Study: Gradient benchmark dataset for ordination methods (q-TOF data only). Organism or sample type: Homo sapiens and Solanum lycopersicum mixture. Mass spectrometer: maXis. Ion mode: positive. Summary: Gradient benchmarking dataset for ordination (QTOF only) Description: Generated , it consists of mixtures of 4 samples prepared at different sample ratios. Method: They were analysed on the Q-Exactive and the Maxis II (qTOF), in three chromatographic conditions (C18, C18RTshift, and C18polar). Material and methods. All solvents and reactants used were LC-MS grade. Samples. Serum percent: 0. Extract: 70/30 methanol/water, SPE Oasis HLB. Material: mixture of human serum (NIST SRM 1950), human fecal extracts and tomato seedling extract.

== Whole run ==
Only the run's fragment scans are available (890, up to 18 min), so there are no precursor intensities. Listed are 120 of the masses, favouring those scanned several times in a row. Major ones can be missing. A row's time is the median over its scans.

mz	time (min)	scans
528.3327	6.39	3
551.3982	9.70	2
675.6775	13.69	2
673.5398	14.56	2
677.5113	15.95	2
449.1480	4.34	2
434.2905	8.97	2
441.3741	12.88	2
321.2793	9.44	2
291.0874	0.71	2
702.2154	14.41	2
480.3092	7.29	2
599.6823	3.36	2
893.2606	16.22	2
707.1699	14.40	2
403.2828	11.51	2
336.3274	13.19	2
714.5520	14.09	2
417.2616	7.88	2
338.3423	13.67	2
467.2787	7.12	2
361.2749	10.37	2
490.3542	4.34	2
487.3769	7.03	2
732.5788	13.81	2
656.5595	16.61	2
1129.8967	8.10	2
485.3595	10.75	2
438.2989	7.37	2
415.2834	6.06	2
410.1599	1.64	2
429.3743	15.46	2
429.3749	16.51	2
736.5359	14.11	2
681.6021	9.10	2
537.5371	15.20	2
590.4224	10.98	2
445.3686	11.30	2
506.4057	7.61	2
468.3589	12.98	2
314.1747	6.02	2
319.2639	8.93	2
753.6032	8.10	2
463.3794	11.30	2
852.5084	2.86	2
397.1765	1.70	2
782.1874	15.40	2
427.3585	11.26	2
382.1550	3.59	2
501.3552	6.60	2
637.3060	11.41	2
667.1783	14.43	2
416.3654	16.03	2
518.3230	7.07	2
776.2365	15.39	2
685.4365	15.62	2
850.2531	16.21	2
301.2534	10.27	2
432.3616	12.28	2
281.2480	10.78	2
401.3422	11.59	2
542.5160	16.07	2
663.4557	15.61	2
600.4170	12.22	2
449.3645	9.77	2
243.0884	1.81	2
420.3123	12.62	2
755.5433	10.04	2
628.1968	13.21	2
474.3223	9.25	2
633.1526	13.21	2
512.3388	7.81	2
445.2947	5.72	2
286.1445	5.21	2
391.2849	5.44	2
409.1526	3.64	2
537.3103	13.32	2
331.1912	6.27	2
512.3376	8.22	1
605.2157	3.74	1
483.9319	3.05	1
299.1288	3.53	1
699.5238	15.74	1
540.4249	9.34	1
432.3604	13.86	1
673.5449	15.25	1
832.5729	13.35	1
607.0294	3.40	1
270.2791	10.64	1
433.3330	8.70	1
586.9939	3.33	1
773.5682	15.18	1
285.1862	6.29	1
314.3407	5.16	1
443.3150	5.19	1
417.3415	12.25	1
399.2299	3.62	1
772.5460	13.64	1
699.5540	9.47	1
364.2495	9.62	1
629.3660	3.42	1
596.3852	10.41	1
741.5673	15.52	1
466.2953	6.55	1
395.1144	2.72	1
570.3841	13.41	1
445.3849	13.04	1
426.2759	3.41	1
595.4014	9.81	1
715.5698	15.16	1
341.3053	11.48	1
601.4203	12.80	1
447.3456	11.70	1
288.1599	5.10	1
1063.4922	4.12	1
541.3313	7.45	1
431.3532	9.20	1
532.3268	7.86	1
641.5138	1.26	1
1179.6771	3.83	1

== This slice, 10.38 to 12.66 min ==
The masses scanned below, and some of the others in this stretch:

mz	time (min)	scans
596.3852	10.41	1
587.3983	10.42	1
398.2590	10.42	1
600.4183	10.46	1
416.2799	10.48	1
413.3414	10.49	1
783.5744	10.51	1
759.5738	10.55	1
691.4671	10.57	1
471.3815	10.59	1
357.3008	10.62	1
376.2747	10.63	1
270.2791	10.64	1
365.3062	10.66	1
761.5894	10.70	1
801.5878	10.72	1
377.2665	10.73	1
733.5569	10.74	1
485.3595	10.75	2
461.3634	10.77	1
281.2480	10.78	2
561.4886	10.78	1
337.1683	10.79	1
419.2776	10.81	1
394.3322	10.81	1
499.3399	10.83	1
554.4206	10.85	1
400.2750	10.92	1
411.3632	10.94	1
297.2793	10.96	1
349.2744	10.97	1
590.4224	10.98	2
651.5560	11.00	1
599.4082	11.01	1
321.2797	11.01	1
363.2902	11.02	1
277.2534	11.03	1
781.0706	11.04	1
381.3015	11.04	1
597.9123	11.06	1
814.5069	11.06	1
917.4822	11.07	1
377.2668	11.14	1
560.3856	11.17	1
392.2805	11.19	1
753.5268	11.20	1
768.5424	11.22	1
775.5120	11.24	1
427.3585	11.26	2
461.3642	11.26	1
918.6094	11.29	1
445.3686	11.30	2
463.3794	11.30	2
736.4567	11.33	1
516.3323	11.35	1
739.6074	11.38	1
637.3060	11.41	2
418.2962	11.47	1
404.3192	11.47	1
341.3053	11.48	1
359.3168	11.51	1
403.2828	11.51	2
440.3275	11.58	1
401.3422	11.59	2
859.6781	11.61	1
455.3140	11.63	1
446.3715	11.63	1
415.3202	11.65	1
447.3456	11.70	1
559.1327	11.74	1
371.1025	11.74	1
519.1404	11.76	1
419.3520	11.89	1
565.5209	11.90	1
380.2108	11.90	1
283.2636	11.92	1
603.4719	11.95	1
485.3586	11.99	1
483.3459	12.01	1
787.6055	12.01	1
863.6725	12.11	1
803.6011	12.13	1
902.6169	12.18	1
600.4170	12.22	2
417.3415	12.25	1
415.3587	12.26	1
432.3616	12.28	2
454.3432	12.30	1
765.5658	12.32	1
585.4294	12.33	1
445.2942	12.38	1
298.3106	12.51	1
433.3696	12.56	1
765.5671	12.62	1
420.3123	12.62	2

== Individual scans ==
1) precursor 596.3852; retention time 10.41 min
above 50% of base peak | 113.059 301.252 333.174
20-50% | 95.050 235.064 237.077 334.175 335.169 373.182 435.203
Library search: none. Formula: undetermined. Small ions: 95.050 C6H7O+.

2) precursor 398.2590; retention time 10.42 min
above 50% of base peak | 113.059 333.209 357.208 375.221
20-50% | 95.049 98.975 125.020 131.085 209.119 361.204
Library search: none. Formula: undetermined. Small ions: 131.085 C10H11+.

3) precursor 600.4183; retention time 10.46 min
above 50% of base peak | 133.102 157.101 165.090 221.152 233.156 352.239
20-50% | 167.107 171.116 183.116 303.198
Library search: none. Formula: undetermined. Small ions: 167.107 C10H15O2+, 157.101 C12H13+, 133.102 C10H13+.

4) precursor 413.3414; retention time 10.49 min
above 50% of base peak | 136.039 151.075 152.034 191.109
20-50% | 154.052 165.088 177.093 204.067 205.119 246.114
The ion is C28H45O2+. A better scan would help confirm this. Some main peaks are unassigned, so the spectrum may be mixed.

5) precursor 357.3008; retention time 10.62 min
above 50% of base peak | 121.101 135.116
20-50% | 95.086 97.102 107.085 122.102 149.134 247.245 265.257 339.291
Ion C21H41O4+, likely [M+H]+ of C21H40O4; structure open. A better scan would help confirm this. Estimated probability 0.89.
Assigned peaks: 95.086 C7H11+ | 97.102 C7H13+ | 107.085 C8H11+ | 121.101 C9H13+ | 135.116 C10H15+ | 339.291 C21H39O3+ (H2O lost)

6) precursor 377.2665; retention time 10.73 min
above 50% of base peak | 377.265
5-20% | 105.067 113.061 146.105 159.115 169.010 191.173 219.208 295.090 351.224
Tentative composition C21H38NaO4+.

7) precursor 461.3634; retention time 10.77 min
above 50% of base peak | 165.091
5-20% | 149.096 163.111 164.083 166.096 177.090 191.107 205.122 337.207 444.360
Ion C29H49O4+, likely [M+H]+ of C29H48O4; structure open. Estimated probability 0.89. Class: Prenol lipids.
Assigned peaks: 149.096 C10H13O+ | 164.083 C10H12O2+• | 165.091 C10H13O2+ | 191.107 C12H15O2+ | 205.122 C13H17O2+ | 444.360 C29H48O3+•

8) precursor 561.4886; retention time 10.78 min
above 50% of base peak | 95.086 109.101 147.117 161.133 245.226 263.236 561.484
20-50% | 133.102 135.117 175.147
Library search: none. Formula: undetermined. Small ions: 161.133 C12H17+, 147.117 C11H15+, 135.117 C10H15+, 133.102 C10H13+, 109.101 C8H13+, 95.086 C7H11+.

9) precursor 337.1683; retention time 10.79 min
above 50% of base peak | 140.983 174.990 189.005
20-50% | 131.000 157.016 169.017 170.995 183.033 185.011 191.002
Reads as metal adduct ion. Estimated probability 0.71.

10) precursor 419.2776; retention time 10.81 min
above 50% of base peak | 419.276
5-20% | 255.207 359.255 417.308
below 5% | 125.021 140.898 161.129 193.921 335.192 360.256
Tentative composition C23H40NaO5+.

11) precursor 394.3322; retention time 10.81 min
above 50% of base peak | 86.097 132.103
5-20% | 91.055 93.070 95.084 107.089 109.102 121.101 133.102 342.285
Probably FA 18:2 amide of leucine, C24H43NO3, as [M+H]+. Estimated probability 0.70.
Assigned peaks: 86.097 C5H12N+ | 91.055 C7H7+ | 93.070 C7H9+ | 109.102 C8H13+ | 121.101 C9H13+ | 132.103 C6H14NO2+ | 133.102 C10H13+

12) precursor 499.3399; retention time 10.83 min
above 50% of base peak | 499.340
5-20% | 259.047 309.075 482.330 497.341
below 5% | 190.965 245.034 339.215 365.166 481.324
Tentative composition C29H48NaO5+. A better scan would help confirm this.

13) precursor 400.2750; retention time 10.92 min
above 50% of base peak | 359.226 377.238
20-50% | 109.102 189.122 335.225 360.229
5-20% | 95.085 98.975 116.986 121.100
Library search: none. Formula: undetermined. Small ions: 95.085 C7H11+.

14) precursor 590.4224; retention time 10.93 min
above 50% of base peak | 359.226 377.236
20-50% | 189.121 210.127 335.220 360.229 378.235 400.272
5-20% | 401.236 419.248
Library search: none. Formula: undetermined.

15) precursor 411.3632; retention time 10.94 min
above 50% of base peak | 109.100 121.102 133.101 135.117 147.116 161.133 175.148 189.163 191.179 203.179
The ion is C29H47O+. A better scan would help confirm this. Estimated probability 0.97.
Assigned peaks: 109.100 C8H13+ | 121.102 C9H13+ | 133.101 C10H13+ | 135.117 C10H15+ | 147.116 C11H15+ | 161.133 C12H17+ | 175.148 C13H19+ | 189.163 C14H21+ | 191.179 C14H23+ | 203.179 C15H23+

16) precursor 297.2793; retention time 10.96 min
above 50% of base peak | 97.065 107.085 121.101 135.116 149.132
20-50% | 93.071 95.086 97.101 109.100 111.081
Ion C19H37O2+, likely [M+H]+ of C19H36O2; structure open. Estimated probability 0.81. Class: Fatty Acyls.
Assigned peaks: 93.071 C7H9+ | 95.086 C7H11+ | 97.065 C6H9O+ | 97.101 C7H13+ | 107.085 C8H11+ | 111.081 C7H11O+ | 121.101 C9H13+ | 135.116 C10H15+ | 149.132 C11H17+

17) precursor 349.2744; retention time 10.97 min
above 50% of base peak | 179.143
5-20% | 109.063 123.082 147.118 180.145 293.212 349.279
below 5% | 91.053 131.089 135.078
Tentative composition C22H37O3+. A better scan would help confirm this. Estimated probability 0.87.
Assigned peaks: 179.143 C12H19O+ | 293.212 C18H29O3+ (C4H8 lost)
Structure candidates, most likely first: CCCC=Cc1oc(CCCCCCCCCCC(=O)O)c(C)c1C as [M+H]+, p=0.12 | 12,15-Epoxy-13,14-dimethyleicosa-10,12,14-trienoic acid, CCCCCc1oc(C=CCCCCCCCCC(=O)O)c(C)c1C as [M+H]+, p=0.10 | Amphidinin A, C=C(C)CC=CC1OC(C)(CC(=C)C(C)CC(O)CC(O)CO)CC1C as [M+H-H2O]+, p=0.03 | none of these, p=0.75

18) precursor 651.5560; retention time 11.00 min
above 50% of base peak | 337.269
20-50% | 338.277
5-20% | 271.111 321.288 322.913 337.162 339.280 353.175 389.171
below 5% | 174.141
The ion is C38H76NaO6+.

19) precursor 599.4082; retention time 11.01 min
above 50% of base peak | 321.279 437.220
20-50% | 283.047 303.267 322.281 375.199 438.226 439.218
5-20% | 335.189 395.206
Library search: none. Formula: undetermined.

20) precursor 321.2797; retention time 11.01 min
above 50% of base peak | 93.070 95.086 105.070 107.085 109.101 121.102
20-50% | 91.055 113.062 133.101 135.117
Ion C21H37O2+, likely [M+H]+ of C21H36O2; structure open. Estimated probability 0.88.
Assigned peaks: 93.070 C7H9+ | 95.086 C7H11+ | 105.070 C8H9+ | 107.085 C8H11+ | 109.101 C8H13+ | 121.102 C9H13+ | 133.101 C10H13+ | 135.117 C10H15+
Structure candidates for C21H36O2 [M+H]+, most likely first: pregnanediol, CC(O)C1CCC2C3CCC4CC(O)CCC4(C)C3CCC12C, p=0.10 | bolasterone m, CC1CC2CC(O)CCC2(C)C2CCC3(C)C(CCC3(C)O)C12, p=0.06 | CC12CCCC(CO)C1CCC1C2CCC2(C)C1CCC2(C)O, p=0.04 | none of these, p=0.80

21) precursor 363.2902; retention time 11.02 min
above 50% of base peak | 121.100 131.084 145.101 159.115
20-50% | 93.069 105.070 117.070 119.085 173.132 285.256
Tentative composition C23H39O3+. Estimated probability 0.69.
Assigned peaks: 93.069 C7H9+ | 105.070 C8H9+ | 117.070 C9H9+ | 119.085 C9H11+ | 121.100 C9H13+ | 145.101 C11H13+ | 173.132 C13H17+

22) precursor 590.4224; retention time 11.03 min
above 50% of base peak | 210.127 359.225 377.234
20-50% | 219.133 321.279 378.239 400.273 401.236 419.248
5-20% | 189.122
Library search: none. Formula: undetermined.

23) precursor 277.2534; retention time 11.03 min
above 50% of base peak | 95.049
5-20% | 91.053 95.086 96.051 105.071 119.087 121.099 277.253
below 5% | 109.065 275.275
Ion C19H33O+, likely [M+H]+ of C19H32O; structure open. A better scan would help confirm this. Estimated probability 0.90.
Assigned peaks: 95.049 C6H7O+ | 95.086 C7H11+ | 109.065 C7H9O+ | 119.087 C9H11+ | 277.253 C19H33O+ precursor
Structure candidates for C19H32O [M+H]+, most likely first: 3-tridecylphenol, CCCCCCCCCCCCCc1cccc(O)c1, p=0.34 | 2-[(E)-pentadec-1-enyl]furan, CCCCCCCCCCCCCC=Cc1ccco1, p=0.09 | none of these, p=0.57

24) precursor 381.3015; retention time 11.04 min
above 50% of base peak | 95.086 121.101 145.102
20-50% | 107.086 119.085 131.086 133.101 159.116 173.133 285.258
Ion C23H41O4+, likely [M+H]+ of C23H40O4; structure open. Estimated probability 0.70.
Assigned peaks: 95.086 C7H11+ | 107.086 C8H11+ | 119.085 C9H11+ | 121.101 C9H13+ | 131.086 C10H11+ | 133.101 C10H13+ | 145.102 C11H13+ | 173.133 C13H17+ | 285.258 C21H33+

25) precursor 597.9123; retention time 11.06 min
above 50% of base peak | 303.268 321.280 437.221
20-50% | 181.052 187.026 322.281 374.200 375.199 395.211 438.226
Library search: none. Formula: undetermined.

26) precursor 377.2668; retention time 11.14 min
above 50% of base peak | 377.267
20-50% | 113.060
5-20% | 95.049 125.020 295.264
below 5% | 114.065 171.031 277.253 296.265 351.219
Tentative composition C21H38NaO4+. Estimated probability 0.66.
Assigned peaks: 95.049 C6H7O+ | 113.060 C6H9O2+ | 125.020 C4H6NaO3+ | 277.253 C19H33O+ | 295.264 C19H35O2+ (C2H3NaO2 lost) | 377.267 C21H38NaO4+ precursor

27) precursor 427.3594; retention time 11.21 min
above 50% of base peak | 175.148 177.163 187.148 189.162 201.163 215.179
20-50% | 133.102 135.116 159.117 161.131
Tentative composition C29H47O2+. A better scan would help confirm this. Estimated probability 0.84.
Assigned peaks: 159.117 C12H15+ | 175.148 C13H19+ | 187.148 C14H19+ | 201.163 C15H21+ | 215.179 C16H23+

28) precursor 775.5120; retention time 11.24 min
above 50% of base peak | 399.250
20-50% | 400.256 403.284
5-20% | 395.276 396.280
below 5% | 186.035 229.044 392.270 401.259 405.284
Tentative composition C46H72NaO8+. Estimated probability 0.60.
Assigned peaks: 395.276 C21H40NaO5+ | 399.250 C23H36NaO4+ | 405.284 C21H41O7+

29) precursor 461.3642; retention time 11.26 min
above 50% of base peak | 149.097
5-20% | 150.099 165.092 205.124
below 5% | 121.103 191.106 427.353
Tentative composition C29H49O4+. Estimated probability 0.79. Class: Prenol lipids. A better scan would help confirm this.
Assigned peaks: 149.097 C10H13O+ | 165.092 C10H13O2+

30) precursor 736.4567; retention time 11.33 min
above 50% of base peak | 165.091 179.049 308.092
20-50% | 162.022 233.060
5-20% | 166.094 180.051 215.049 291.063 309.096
Ion C39H66N3O8S+, likely [M+H]+ of C39H65N3O8S; structure open. Estimated probability 0.89.
Assigned peaks: 162.022 C5H8NO3S+ | 165.091 C10H13O2+ | 291.063 C13H11N2O6+

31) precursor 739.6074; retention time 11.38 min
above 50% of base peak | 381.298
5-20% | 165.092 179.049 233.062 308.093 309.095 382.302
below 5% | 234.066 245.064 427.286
Tentative composition C42H84NaO8+. A better scan would help confirm this. Estimated probability 0.86.
Assigned peaks: 381.298 C21H42NaO4+

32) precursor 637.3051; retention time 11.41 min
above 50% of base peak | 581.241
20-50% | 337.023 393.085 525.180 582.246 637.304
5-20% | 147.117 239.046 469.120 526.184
Tentative composition C33H51O8P2+. Estimated probability 0.58.
Assigned peaks: 147.117 C11H15+ | 337.023 C11H15O8P2+ | 393.085 C15H23O8P2+ | 469.120 C21H27O8P2+ | 525.180 C25H35O8P2+ | 581.241 C29H43O8P2+ (C4H8 lost) | 637.304 C33H51O8P2+ precursor
Structure candidates for C33H50O8P2 [M+H]+, most likely first: CC(C)(C)c1ccc(OP2(=O)OCC3(CO2)COP(=O)(Oc2ccc(C(C)(C)C)cc2C(C)(C)C)OC3)c(C(C)(C)C)c1, p=0.47 | none of these, p=0.53

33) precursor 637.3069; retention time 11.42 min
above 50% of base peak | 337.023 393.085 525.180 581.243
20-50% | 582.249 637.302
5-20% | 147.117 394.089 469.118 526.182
Tentative composition C33H51O8P2+. Estimated probability 0.58.
Assigned peaks: 147.117 C11H15+ | 337.023 C11H15O8P2+ | 393.085 C15H23O8P2+ | 469.118 C21H27O8P2+ | 525.180 C25H35O8P2+ | 581.243 C29H43O8P2+ (C4H8 lost) | 637.302 C33H51O8P2+ precursor
Structure candidates for C33H50O8P2 [M+H]+, most likely first: CC(C)(C)c1ccc(OP2(=O)OCC3(CO2)COP(=O)(Oc2ccc(C(C)(C)C)cc2C(C)(C)C)OC3)c(C(C)(C)C)c1, p=0.47 | none of these, p=0.53

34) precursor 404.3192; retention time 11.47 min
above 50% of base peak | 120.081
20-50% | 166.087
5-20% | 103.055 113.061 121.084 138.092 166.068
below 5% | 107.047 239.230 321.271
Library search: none. Formula: undetermined. Small ions: 120.081 C8H10N+, 103.055 C8H7+.

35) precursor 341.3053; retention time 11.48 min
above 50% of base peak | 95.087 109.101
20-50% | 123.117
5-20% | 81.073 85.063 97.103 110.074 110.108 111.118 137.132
The ion is C21H41O3+. A better scan would help confirm this.

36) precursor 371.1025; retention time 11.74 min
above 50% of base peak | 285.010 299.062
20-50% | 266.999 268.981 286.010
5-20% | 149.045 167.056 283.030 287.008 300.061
Reads as siloxane background ion. Estimated probability 0.95.

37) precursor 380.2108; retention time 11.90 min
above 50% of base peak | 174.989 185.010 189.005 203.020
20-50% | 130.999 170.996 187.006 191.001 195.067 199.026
Reads as metal adduct ion. Estimated probability 0.60.

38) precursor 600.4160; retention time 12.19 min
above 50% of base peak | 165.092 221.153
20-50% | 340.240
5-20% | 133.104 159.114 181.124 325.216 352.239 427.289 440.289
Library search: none. Formula: undetermined. Small ions: 165.092 C10H13O2+.

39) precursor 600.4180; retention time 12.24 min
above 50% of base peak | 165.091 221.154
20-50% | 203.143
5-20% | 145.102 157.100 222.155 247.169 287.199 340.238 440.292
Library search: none. Formula: undetermined. Small ions: 145.102 C11H13+.

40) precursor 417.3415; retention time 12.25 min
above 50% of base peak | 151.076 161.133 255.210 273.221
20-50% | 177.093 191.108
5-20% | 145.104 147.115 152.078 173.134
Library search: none. Formula: undetermined. Small ions: 161.133 C12H17+.

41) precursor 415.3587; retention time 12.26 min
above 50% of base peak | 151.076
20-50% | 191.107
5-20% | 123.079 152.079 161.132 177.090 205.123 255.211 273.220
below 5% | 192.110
Tentative composition C28H47O2+. Estimated probability 0.87. Class: Prenol lipids.
Assigned peaks: 151.076 C9H11O2+ | 161.132 C12H17+ | 177.090 C11H13O2+ | 191.107 C12H15O2+ | 205.123 C13H17O2+ | 255.211 C19H27+
Structure candidates for C28H46O2 [M+H]+, most likely first: CC(C)=CCCC(C)CCCC(C)CCCC1(C)CCc2cc(O)c(C)c(C)c2O1, p=0.24 | CC(C)=CCCC(C)CCCC(C)CCCC1(C)CCc2c(C)c(O)cc(C)c2O1, p=0.13 | none of these, p=0.63

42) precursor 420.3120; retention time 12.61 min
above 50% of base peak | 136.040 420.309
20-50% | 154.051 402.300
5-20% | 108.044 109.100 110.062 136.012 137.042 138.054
The ion is C25H42NO4+. Estimated probability 0.91. Class: Benzene and substituted derivatives. A better scan would help confirm this.
Assigned peaks: 108.044 C6H6NO+ | 136.040 C7H6NO2+ | 138.054 C7H8NO2+ | 154.051 C7H8NO3+ | 402.300 C25H40NO3+ (H2O lost) | 420.309 C25H42NO4+ precursor

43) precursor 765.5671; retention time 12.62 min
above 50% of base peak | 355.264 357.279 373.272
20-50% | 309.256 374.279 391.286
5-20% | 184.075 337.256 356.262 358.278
Ion C48H77O7+, likely [M+H]+ of C48H76O7; structure open. A better scan would help confirm this. Estimated probability 0.70.
Assigned peaks: 355.264 C24H35O2+ | 357.279 C24H37O2+ | 373.272 C24H37O3+ | 391.286 C24H39O4+
Structure candidates, most likely first: CC(CCC(=O)OC1CCC2(C)C(C1)CC(O)C1C2CCC2(C)C(C(C)CCC(=O)O)CCC12)C1CCC2C3C(=O)CC4CC(O)CCC4(C)C3CCC12C as [M+H]+, p=0.16 | CC(CCC(=O)O)C1CCC2C3C(O)CC4CC(OC(=O)CCC(C)C5CCC6C7C(O)CC8CC(O)CCC8(C)C7CC(O)C56C)CCC4(C)C3CCC12C as [M+H-H2O]+, p=0.06 | none of these, p=0.78

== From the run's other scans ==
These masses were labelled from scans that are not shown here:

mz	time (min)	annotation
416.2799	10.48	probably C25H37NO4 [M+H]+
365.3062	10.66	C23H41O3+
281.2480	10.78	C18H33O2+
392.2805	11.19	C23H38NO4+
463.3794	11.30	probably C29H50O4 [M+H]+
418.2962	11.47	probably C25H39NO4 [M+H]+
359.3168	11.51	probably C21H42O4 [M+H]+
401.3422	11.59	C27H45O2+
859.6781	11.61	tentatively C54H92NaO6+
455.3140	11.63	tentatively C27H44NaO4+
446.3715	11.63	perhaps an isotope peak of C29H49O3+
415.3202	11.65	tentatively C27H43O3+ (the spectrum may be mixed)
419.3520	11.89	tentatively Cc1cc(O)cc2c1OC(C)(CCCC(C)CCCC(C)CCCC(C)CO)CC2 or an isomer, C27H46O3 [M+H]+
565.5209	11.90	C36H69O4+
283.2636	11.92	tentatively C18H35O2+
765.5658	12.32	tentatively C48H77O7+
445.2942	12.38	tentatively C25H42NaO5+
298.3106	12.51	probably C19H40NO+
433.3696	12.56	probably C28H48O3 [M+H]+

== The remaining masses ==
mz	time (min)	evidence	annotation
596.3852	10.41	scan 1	unassigned
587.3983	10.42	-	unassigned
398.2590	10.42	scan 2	unassigned
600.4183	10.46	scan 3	unassigned
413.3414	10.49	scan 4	probably C28H45O2+ (the spectrum may be mixed)
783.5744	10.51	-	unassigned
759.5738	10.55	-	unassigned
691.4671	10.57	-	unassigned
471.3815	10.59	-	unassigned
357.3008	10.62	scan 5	probably C21H40O4 [M+H]+
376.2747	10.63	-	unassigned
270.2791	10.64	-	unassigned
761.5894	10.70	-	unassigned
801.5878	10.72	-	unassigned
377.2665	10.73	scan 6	tentatively C21H38NaO4+
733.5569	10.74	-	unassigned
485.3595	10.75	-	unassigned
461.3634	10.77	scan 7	probably C29H48O4 [M+H]+
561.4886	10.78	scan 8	unassigned
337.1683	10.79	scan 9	probably a metal adduct ion
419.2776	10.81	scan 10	tentatively C23H40NaO5+
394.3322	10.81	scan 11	likely FA 18:2 amide of leucine, C24H43NO3 [M+H]+
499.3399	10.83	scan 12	tentatively C29H48NaO5+
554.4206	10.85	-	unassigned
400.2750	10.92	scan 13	unassigned
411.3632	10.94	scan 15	probably C29H47O+
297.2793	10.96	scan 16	probably C19H36O2 [M+H]+
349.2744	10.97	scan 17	tentatively C22H37O3+
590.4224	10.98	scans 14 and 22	unassigned
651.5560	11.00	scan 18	probably C38H76NaO6+
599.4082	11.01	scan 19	unassigned
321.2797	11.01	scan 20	probably C21H36O2 [M+H]+
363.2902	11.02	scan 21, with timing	probably [M+H-H2O]+ of the molecule that gives 381.3015 (C23H40O4)
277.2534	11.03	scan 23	probably C19H32O [M+H]+
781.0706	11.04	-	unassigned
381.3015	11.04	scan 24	probably C23H40O4 [M+H]+
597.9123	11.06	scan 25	unassigned
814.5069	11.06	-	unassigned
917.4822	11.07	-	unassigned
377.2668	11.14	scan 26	tentatively C21H38NaO4+
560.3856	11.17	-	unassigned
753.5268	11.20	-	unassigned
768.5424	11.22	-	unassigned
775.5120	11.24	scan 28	tentatively C46H72NaO8+
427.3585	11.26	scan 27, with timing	probably [M+H-2H2O]+ of the molecule that gives 463.3794 (C29H50O4)
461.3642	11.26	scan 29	tentatively C29H49O4+
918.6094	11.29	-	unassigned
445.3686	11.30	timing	probably [M+H-H2O]+ of the molecule that gives 463.3794 (C29H50O4)
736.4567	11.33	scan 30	probably C39H65N3O8S [M+H]+
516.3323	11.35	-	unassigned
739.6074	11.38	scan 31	tentatively C42H84NaO8+
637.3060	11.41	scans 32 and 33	tentatively C33H51O8P2+
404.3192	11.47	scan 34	unassigned
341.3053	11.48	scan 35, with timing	probably [M+H-H2O]+ of the molecule that gives 359.3168 (C21H42O4)
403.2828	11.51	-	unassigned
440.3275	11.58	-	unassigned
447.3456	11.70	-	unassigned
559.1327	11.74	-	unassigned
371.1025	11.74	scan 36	probably a siloxane background ion
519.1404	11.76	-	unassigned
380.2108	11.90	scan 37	probably a metal adduct ion
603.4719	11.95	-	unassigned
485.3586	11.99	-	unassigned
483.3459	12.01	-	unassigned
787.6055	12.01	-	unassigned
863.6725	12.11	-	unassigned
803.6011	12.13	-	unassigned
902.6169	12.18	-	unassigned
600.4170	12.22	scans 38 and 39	unassigned
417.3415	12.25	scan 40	unassigned
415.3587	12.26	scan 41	tentatively C28H47O2+
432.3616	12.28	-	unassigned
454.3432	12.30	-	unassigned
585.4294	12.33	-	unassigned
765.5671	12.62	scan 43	probably C48H76O7 [M+H]+
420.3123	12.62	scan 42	probably C25H42NO4+

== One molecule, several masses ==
- At 11.04 min, 2 masses probably come from one molecule, C23H40O4: 381.3015 [M+H]+ and 363.2902 [M+H-H2O]+.
- At 11.30 min, 3 masses probably come from one molecule, C29H50O4: 463.3794 [M+H]+, 445.3686 [M+H-H2O]+ and 427.3585 [M+H-2H2O]+.
- At 11.51 min, 2 masses probably come from one molecule, C21H42O4: 359.3168 [M+H]+ and 341.3053 [M+H-H2O]+.